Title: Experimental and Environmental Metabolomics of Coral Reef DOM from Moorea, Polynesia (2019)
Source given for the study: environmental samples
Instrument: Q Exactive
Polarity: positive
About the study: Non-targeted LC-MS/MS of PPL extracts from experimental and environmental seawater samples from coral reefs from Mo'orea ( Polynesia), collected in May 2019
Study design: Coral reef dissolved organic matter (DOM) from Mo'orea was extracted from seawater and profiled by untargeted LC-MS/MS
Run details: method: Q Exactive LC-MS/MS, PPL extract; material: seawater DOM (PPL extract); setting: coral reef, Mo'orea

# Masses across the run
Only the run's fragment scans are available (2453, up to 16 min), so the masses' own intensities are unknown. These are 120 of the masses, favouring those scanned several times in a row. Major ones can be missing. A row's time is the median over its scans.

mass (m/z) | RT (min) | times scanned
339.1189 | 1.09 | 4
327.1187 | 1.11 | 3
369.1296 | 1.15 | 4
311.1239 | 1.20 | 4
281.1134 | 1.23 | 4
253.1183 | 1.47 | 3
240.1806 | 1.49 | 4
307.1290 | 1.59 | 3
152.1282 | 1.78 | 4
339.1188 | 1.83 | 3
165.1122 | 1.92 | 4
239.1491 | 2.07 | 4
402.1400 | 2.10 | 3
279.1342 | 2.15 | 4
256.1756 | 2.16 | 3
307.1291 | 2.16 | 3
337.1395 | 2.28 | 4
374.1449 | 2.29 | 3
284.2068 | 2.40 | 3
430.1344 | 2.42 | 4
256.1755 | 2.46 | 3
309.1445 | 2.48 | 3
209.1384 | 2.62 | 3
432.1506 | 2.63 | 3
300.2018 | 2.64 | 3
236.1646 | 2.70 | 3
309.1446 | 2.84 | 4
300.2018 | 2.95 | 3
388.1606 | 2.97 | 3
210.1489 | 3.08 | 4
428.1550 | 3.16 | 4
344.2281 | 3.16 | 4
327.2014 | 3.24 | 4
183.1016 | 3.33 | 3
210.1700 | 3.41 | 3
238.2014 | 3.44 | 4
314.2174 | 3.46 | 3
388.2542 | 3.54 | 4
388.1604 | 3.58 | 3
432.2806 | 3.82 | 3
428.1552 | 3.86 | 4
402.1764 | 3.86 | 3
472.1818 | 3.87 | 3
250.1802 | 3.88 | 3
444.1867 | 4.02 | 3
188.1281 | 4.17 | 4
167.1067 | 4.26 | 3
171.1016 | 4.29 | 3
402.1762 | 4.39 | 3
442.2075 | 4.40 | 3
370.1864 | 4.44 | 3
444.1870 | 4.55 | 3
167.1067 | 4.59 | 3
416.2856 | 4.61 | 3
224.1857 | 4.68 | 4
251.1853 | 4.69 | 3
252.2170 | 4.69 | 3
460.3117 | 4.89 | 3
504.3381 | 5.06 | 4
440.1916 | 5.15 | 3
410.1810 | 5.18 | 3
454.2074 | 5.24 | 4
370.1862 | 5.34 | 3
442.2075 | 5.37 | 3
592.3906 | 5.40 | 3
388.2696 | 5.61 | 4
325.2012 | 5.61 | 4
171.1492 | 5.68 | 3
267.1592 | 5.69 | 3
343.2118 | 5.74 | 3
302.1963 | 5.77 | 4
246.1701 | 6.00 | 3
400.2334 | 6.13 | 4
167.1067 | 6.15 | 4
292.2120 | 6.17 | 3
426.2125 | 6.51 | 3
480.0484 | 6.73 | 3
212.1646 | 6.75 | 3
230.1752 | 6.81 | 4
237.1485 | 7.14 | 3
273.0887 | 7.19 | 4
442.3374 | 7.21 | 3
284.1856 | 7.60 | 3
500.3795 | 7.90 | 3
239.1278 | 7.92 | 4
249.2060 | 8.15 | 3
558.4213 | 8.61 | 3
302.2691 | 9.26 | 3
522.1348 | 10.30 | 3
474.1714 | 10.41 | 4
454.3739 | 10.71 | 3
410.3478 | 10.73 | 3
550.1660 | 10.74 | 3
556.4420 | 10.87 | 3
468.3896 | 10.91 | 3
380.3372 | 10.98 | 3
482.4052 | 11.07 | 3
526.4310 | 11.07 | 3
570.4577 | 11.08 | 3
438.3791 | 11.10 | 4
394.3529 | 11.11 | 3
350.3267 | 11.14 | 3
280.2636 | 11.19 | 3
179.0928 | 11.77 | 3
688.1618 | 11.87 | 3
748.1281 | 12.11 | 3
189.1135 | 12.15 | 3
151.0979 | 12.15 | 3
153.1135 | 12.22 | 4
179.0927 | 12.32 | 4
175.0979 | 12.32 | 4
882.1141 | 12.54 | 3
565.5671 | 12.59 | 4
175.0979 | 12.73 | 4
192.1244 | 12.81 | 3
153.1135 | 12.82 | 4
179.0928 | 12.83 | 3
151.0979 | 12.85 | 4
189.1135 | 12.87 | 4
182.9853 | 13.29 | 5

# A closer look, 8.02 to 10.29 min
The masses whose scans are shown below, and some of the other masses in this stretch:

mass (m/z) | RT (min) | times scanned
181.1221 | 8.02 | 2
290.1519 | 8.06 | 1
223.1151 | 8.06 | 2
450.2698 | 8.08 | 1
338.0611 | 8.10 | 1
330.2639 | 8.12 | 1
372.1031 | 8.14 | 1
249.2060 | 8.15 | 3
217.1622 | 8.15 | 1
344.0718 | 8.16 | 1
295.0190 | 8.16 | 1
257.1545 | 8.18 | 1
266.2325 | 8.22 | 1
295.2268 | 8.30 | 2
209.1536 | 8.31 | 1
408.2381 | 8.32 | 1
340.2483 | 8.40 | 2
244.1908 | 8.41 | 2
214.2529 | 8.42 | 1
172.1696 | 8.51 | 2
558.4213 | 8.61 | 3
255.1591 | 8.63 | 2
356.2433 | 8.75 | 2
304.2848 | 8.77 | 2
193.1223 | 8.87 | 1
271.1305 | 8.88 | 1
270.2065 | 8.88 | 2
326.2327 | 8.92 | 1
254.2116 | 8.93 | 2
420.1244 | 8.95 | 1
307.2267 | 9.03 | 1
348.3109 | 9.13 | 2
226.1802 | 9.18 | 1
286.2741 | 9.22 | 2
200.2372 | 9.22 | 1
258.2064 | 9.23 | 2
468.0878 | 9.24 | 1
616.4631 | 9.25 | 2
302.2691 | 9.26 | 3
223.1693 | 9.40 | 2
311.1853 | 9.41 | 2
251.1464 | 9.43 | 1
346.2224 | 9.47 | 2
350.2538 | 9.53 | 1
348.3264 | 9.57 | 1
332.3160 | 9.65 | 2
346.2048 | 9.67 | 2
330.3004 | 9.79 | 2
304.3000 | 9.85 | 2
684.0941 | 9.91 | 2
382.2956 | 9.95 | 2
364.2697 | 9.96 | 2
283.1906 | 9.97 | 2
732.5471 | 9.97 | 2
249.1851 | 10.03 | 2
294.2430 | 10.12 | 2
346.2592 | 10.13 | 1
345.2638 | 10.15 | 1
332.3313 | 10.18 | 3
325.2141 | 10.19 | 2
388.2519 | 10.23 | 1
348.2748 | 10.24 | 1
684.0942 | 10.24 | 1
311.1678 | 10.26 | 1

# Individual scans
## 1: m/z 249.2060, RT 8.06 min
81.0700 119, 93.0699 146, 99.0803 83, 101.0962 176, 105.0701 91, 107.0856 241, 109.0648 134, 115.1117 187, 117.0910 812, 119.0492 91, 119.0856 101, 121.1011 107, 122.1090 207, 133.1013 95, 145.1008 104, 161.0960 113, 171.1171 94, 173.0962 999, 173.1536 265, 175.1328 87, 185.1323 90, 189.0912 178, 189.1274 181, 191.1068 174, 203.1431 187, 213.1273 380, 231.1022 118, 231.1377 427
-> Likely formula C13H28O4 ([M+H]+, ion C13H29O4+).

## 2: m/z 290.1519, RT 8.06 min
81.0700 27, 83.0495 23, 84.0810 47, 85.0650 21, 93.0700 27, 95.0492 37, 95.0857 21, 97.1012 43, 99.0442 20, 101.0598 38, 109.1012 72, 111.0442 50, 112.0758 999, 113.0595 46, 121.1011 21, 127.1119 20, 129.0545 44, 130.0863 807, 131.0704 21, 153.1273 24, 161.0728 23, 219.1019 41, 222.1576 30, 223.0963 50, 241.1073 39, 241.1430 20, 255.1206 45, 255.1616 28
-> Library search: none. No confident formula. Fragments with one fitting formula: 130.0863 C6H12NO2+, 112.0758 C6H10NO+, 111.0442 C6H7O2+, 109.1012 C8H13+.

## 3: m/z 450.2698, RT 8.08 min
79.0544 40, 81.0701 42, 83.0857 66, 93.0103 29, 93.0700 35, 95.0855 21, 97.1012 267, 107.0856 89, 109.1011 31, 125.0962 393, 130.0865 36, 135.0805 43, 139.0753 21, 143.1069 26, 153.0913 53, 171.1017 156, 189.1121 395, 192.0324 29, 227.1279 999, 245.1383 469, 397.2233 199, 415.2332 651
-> Tentative composition C21H40NO9+.
Peaks: 81.0701: C6H9+; 83.0857: C6H11+; 97.1012: C7H13+; 107.0856: C8H11+; 125.0962: C8H13O+; 135.0805: C9H11O+; 153.0913: C9H13O2+; 171.1017: C9H15O3+; 189.1121: C9H17O4+; 227.1279: C12H19O4+; 245.1383: C12H21O5+; 397.2233: C21H33O7+ loss of 2 H2O + NH3; 415.2332: C21H35O8+ loss of H2O + NH3

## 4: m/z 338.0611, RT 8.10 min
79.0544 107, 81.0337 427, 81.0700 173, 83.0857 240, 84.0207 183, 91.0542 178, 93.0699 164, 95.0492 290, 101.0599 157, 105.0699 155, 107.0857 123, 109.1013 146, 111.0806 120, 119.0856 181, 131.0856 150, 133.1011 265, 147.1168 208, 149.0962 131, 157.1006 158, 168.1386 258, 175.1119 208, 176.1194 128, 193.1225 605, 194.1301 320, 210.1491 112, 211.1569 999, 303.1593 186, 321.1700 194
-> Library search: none. No confident formula. Fragments with one fitting formula: 133.1011 C10H13+, 131.0856 C10H11+, 119.0856 C9H11+, 111.0806 C7H11O+, 109.1013 C8H13+, 107.0857 C8H11+, 105.0699 C8H9+, 101.0599 C5H9O2+, 95.0492 C6H7O+, 93.0699 C7H9+, 91.0542 C7H7+, 83.0857 C6H11+, 81.0700 C6H9+, 81.0337 C5H5O+, 79.0544 C6H7+.

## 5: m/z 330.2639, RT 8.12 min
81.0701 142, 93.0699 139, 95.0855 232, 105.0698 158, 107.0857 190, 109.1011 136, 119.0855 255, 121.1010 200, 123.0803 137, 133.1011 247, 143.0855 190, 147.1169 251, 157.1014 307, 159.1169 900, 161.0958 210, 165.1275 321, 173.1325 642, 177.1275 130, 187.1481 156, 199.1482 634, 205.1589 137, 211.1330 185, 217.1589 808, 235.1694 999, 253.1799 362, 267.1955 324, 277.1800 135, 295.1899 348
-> Likely formula C18H32O4 ([M+NH4]+, ion C18H36NO4+). Confidence 0.89.
Peaks: 81.0701: C6H9+; 93.0699: C7H9+; 95.0855: C7H11+; 105.0698: C8H9+; 107.0857: C8H11+; 109.1011: C8H13+; 119.0855: C9H11+; 121.1010: C9H13+; 123.0803: C8H11O+; 133.1011: C10H13+; 143.0855: C11H11+; 147.1169: C11H15+; 157.1014: C12H13+; 159.1169: C12H15+; 161.0958: C11H13O+; 165.1275: C11H17O+; 173.1325: C13H17+; 177.1275: C12H17O+; 199.1482: C15H19+; 217.1589: C15H21O+; 235.1694: C15H23O2+; 253.1799: C15H25O3+; 267.1955: C16H27O3+

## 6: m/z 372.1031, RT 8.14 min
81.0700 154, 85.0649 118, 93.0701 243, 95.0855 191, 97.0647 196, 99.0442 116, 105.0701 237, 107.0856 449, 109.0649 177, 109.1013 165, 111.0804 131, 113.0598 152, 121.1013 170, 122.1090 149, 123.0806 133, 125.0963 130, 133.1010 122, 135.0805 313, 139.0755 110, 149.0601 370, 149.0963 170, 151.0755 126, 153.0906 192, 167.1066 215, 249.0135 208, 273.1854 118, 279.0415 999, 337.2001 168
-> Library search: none. Tentative formulas, best first: C17H23ClNO4S+ 0.10. Fragments with one fitting formula: 151.0755 C9H11O2+, 149.0963 C10H13O+, 139.0755 C8H11O2+, 135.0805 C9H11O+, 133.1010 C10H13+, 125.0963 C8H13O+, 123.0806 C8H11O+, 121.1013 C9H13+, 113.0598 C6H9O2+, 111.0804 C7H11O+, 109.1013 C8H13+, 109.0649 C7H9O+, 107.0856 C8H11+, 105.0701 C8H9+, 99.0442 C5H7O2+, 97.0647 C6H9O+, 95.0855 C7H11+, 93.0701 C7H9+, 85.0649 C5H9O+, 81.0700 C6H9+.

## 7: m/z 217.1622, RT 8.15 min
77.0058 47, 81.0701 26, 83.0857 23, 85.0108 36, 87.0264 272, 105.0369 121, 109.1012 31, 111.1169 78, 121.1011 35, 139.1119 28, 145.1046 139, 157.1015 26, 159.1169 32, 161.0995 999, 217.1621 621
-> Tentative composition C12H25OS+. The call may need more than this one scan. Confidence 0.84.
Peaks: 77.0058: C2H5OS+; 87.0264: C4H7S+; 105.0369: C4H9OS+; 111.1169: C8H15+; 145.1046: C8H17S+ loss of C4H8O; 161.0995: C8H17OS+ loss of C4H8; 217.1621: precursor

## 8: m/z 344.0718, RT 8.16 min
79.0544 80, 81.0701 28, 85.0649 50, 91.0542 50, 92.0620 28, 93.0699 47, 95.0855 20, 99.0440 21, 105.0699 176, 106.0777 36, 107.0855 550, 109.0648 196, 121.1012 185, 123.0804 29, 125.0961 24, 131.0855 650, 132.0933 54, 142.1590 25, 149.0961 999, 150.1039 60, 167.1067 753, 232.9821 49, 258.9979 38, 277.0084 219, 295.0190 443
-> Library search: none. Tentative formulas, best first: C15H19ClNO4S+ 0.16. Fragments with one fitting formula: 131.0855 C10H11+, 121.1012 C9H13+, 109.0648 C7H9O+, 107.0855 C8H11+, 105.0699 C8H9+, 91.0542 C7H7+, 85.0649 C5H9O+, 79.0544 C6H7+.

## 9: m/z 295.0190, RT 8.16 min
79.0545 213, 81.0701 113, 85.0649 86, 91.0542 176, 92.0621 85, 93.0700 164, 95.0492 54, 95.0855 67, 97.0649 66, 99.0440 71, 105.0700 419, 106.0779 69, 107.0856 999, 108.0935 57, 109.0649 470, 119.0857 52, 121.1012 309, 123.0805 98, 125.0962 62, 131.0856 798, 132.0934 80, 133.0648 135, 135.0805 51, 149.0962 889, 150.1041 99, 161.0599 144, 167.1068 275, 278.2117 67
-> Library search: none. No confident formula. Fragments with one fitting formula: 93.0700 C7H9+, 91.0542 C7H7+, 85.0649 C5H9O+, 81.0701 C6H9+, 79.0545 C6H7+.

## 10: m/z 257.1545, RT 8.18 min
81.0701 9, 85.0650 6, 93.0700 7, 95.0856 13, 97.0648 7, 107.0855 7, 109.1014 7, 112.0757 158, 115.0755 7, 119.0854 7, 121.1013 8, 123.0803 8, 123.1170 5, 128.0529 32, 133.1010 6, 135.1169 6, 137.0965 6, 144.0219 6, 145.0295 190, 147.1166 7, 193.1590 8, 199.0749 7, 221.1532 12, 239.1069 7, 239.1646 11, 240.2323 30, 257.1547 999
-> The ion is C17H21O2+. May be an in-source fragment.

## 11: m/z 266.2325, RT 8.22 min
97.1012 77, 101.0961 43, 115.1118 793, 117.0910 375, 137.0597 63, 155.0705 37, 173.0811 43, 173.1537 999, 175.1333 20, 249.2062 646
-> Appears at about the same time as scan 1, and together they fit one molecule, C13H28O4, as [M+H]+ there and [M+NH4]+ here. [M+NH4]+ of C13H28O4, probably Tri(propylene glycol) butyl ether, CCCCOCC(C)OCC(C)OCC(C)O. Confidence 0.71.
Peaks: 97.1012: C7H13+; 101.0961: C6H13O+; 115.1118: C7H15O+ from *C(C)COCCCC; 117.0910: C6H13O2+ from *CC(C)OCC(C)O; 173.1537: C10H21O2+ from *C(C)COC(C)COCCCC; 249.2062: C13H29O4+ loss of NH3
Possible structures for C13H28O4 [M+NH4]+ (probability): Tri(propylene glycol) butyl ether, CCCCOCC(C)OCC(C)OCC(C)O: 71%; 3-[3-(3-butoxypropoxy)propoxy]propan-1-ol, CCCCOCCCOCCCOCCCO: 8%; not listed: 21%

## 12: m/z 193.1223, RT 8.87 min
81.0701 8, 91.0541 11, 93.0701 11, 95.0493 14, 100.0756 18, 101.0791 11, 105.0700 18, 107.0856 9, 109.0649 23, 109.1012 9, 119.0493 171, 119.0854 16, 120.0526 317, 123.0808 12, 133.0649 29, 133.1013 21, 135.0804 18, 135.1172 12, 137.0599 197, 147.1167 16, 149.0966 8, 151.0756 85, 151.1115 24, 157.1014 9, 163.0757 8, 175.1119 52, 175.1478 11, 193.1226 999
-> The ion is C12H17O2+. Confidence 1.00.
Peaks: 95.0493: C6H7O+ loss of C6H10O; 105.0700: C8H9+ loss of C4H8O2; 109.0649: C7H9O+ loss of C5H8O; 119.0493: C8H7O+ loss of C4H10O; 119.0854: C9H11+ loss of C3H6O2; 133.0649: C9H9O+ loss of C3H8O; 133.1013: C10H13+ loss of C2H4O2; 135.0804: C9H11O+ loss of C3H6O; 137.0599: C8H9O2+ loss of C4H8; 147.1167: C11H15+ loss of CH2O2; 151.0756: C9H11O2+ loss of C3H6; 151.1115: C10H15O+ loss of C2H2O; 175.1119: C12H15O+ loss of H2O; 193.1226: precursor

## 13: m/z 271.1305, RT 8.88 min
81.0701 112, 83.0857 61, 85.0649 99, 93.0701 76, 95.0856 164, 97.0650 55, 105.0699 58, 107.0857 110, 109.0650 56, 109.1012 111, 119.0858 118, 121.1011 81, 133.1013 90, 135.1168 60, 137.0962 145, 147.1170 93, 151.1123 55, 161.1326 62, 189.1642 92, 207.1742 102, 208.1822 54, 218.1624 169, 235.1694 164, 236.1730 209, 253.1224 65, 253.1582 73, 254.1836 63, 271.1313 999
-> The ion is C15H20NaO3+. Another ion of the same compound would help confirm this. Confidence 0.98.
Peaks: 81.0701: C6H9+; 83.0857: C6H11+; 85.0649: C5H9O+; 93.0701: C7H9+; 95.0856: C7H11+; 97.0650: C6H9O+; 105.0699: C8H9+; 107.0857: C8H11+; 109.0650: C7H9O+; 109.1012: C8H13+; 119.0858: C9H11+; 121.1011: C9H13+; 133.1013: C10H13+; 135.1168: C10H15+; 137.0962: C9H13O+; 147.1170: C11H15+; 151.1123: C10H15O+; 161.1326: C12H17+; 271.1313: precursor

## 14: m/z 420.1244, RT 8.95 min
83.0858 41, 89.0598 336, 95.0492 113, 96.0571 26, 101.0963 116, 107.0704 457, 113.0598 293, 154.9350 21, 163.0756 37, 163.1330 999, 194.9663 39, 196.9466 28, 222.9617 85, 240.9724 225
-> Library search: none. No confident formula. Fragments with one fitting formula: 163.1330 C8H19O3+, 113.0598 C6H9O2+, 107.0704 C4H11O3+, 101.0963 C6H13O+, 95.0492 C6H7O+, 89.0598 C4H9O2+.

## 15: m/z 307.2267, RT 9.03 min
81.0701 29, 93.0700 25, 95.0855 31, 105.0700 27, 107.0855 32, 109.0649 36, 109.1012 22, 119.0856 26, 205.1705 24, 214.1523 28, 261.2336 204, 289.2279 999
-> The ion is C19H31O3+. A better scan would help confirm this. Much of the strong signal is not assigned to this ion.

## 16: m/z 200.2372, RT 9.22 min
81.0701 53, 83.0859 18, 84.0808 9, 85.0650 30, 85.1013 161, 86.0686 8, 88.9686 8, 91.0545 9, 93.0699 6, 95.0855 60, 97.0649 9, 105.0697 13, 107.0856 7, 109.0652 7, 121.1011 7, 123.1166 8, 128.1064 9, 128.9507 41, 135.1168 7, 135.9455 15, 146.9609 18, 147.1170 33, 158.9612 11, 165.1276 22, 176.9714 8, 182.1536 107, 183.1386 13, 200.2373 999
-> The ion is C13H30N+.

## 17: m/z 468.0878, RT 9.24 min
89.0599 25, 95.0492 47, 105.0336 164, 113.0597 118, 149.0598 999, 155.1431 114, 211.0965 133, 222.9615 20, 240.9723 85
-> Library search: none. Tentative formulas, best first: C14H24NNaO13P+ 0.46. Fragments with one fitting formula: 155.1431 C10H19O+, 113.0597 C6H9O2+.

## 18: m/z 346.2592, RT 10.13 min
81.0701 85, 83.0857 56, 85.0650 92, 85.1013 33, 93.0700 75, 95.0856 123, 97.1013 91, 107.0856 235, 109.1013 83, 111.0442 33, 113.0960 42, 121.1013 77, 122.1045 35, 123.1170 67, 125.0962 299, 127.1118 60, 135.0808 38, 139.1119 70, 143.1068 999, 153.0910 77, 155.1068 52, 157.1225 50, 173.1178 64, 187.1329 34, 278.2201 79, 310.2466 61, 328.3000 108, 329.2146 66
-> Likely formula C18H32O5 ([M+NH4]+, ion C18H36NO5+). Confidence 0.78.
Peaks: 81.0701: C6H9+; 83.0857: C6H11+; 85.0650: C5H9O+; 93.0700: C7H9+; 95.0856: C7H11+; 97.1013: C7H13+; 107.0856: C8H11+; 109.1013: C8H13+; 113.0960: C7H13O+; 121.1013: C9H13+; 123.1170: C9H15+; 125.0962: C8H13O+; 127.1118: C8H15O+; 139.1119: C9H15O+; 143.1068: C8H15O2+; 153.0910: C9H13O2+; 155.1068: C9H15O2+; 157.1225: C9H17O2+; 173.1178: C9H17O3+

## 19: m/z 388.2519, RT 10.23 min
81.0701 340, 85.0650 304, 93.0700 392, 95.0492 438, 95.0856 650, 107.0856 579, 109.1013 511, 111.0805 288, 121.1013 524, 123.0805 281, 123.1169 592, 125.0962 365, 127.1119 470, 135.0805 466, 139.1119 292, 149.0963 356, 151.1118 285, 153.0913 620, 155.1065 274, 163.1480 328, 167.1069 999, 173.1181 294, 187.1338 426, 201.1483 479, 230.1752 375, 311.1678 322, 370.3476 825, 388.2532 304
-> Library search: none. No confident formula. Fragments with one fitting formula: 167.1069 C10H15O2+, 163.1480 C12H19+, 155.1065 C9H15O2+, 153.0913 C9H13O2+, 151.1118 C10H15O+, 149.0963 C10H13O+, 139.1119 C9H15O+, 135.0805 C9H11O+, 127.1119 C8H15O+, 125.0962 C8H13O+, 123.1169 C9H15+, 123.0805 C8H11O+, 121.1013 C9H13+, 111.0805 C7H11O+, 109.1013 C8H13+, 107.0856 C8H11+, 95.0856 C7H11+, 95.0492 C6H7O+, 93.0700 C7H9+, 85.0650 C5H9O+, 81.0701 C6H9+.

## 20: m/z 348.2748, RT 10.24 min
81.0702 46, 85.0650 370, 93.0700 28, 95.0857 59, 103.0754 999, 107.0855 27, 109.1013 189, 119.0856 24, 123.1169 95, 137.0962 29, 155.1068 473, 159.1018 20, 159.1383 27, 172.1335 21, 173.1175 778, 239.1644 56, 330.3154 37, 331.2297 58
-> Likely formula C18H34O5 ([M+NH4]+, ion C18H38NO5+). Confidence 0.77.
Peaks: 81.0702: C6H9+; 85.0650: C5H9O+; 95.0857: C7H11+; 103.0754: C5H11O2+; 109.1013: C8H13+; 123.1169: C9H15+; 155.1068: C9H15O2+; 173.1175: C9H17O3+

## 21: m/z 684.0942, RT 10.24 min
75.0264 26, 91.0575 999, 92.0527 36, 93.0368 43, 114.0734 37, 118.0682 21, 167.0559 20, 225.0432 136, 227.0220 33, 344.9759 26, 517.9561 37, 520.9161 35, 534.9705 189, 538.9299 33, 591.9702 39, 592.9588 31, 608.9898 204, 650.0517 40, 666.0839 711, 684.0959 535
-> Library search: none. No confident formula. Neutral losses: H2O to 666.0839.

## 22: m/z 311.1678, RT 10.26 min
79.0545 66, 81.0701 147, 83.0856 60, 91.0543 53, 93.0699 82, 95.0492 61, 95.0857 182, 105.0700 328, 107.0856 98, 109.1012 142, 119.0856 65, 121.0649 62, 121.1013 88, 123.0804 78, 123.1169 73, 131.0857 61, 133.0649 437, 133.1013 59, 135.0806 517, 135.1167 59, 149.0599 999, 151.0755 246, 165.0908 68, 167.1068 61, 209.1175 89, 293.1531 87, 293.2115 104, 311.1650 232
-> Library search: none. Tentative formulas, best first: C17H27O3S+ 0.81. If C17H27O3S+: fragment formulas: 209.1175 C12H17O3+, 167.1068 C10H15O2+, 165.0908 C10H13O2+, 151.0755 C9H11O2+, 149.0599 C9H9O2+, 135.1167 C10H15+, 135.0806 C9H11O+, 133.1013 C10H13+, 133.0649 C9H9O+, 131.0857 C10H11+, 123.1169 C9H15+, 123.0804 C8H11O+, 121.1013 C9H13+, 121.0649 C8H9O+, 119.0856 C9H11+, 109.1012 C8H13+, 107.0856 C8H11+, 105.0700 C8H9+, 95.0857 C7H11+, 95.0492 C6H7O+, 93.0699 C7H9+, 91.0543 C7H7+, 83.0856 C6H11+, 81.0701 C6H9+, 79.0545 C6H7+.

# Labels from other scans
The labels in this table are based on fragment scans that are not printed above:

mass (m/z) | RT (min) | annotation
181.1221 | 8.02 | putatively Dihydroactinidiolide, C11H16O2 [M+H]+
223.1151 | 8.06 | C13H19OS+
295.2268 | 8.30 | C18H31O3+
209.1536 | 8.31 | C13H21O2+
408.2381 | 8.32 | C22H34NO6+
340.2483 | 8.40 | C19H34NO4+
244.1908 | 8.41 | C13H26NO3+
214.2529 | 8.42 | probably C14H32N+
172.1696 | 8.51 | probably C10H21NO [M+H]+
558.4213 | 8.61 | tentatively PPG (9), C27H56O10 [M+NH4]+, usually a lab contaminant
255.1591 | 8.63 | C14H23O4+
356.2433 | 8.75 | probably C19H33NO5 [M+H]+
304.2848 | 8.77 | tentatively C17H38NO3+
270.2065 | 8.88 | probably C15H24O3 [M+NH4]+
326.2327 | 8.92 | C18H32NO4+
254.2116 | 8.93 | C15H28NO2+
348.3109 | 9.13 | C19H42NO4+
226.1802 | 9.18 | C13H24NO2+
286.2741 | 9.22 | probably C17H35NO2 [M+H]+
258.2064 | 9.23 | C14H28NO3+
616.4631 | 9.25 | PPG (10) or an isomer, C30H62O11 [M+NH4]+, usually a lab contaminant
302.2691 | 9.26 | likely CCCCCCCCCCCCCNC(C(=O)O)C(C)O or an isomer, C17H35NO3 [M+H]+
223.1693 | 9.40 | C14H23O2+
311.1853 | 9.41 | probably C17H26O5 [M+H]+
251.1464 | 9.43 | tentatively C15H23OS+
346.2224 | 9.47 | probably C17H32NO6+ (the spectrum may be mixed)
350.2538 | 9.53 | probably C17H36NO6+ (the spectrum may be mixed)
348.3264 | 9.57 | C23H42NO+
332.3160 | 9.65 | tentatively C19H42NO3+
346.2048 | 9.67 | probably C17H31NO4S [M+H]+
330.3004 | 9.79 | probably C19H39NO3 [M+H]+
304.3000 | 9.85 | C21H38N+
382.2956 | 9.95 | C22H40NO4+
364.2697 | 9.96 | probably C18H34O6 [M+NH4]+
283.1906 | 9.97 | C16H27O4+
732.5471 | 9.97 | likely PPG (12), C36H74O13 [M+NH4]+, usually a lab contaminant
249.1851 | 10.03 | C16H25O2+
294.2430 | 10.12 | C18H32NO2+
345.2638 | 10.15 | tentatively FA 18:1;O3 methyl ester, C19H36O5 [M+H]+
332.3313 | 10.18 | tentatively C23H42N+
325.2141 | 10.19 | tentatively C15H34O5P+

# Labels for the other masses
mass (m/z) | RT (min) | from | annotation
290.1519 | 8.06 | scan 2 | unknown
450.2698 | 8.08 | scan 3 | tentatively C21H40NO9+
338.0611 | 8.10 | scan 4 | unknown
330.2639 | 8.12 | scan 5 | probably C18H32O4 [M+NH4]+
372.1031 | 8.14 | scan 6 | unknown
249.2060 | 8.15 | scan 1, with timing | probably [M+H]+ of the molecule that gives 266.2325 (likely Tri(propylene glycol) butyl ether), usually a lab contaminant
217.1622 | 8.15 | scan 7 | tentatively C12H25OS+
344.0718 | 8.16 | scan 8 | unknown
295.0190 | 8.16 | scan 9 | unknown
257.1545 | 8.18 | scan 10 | probably C17H21O2+
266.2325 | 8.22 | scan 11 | likely Tri(propylene glycol) butyl ether, C13H28O4 [M+NH4]+, usually a lab contaminant
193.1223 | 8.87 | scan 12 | C12H17O2+
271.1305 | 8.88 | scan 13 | probably C15H20NaO3+
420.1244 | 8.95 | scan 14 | unknown
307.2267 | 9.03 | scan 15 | probably C19H31O3+ (the spectrum may be mixed)
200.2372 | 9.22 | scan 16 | probably C13H30N+
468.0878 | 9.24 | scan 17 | unknown
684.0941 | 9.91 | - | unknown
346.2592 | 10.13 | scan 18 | probably C18H32O5 [M+NH4]+
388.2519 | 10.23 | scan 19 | unknown
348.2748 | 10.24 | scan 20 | probably C18H34O5 [M+NH4]+
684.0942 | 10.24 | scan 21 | unknown
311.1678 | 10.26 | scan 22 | unknown

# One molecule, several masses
- At 8.22 min, 2 masses probably come from one molecule, likely Tri(propylene glycol) butyl ether (C13H28O4), usually a lab contaminant: 266.2325 [M+NH4]+ and 249.2060 [M+H]+.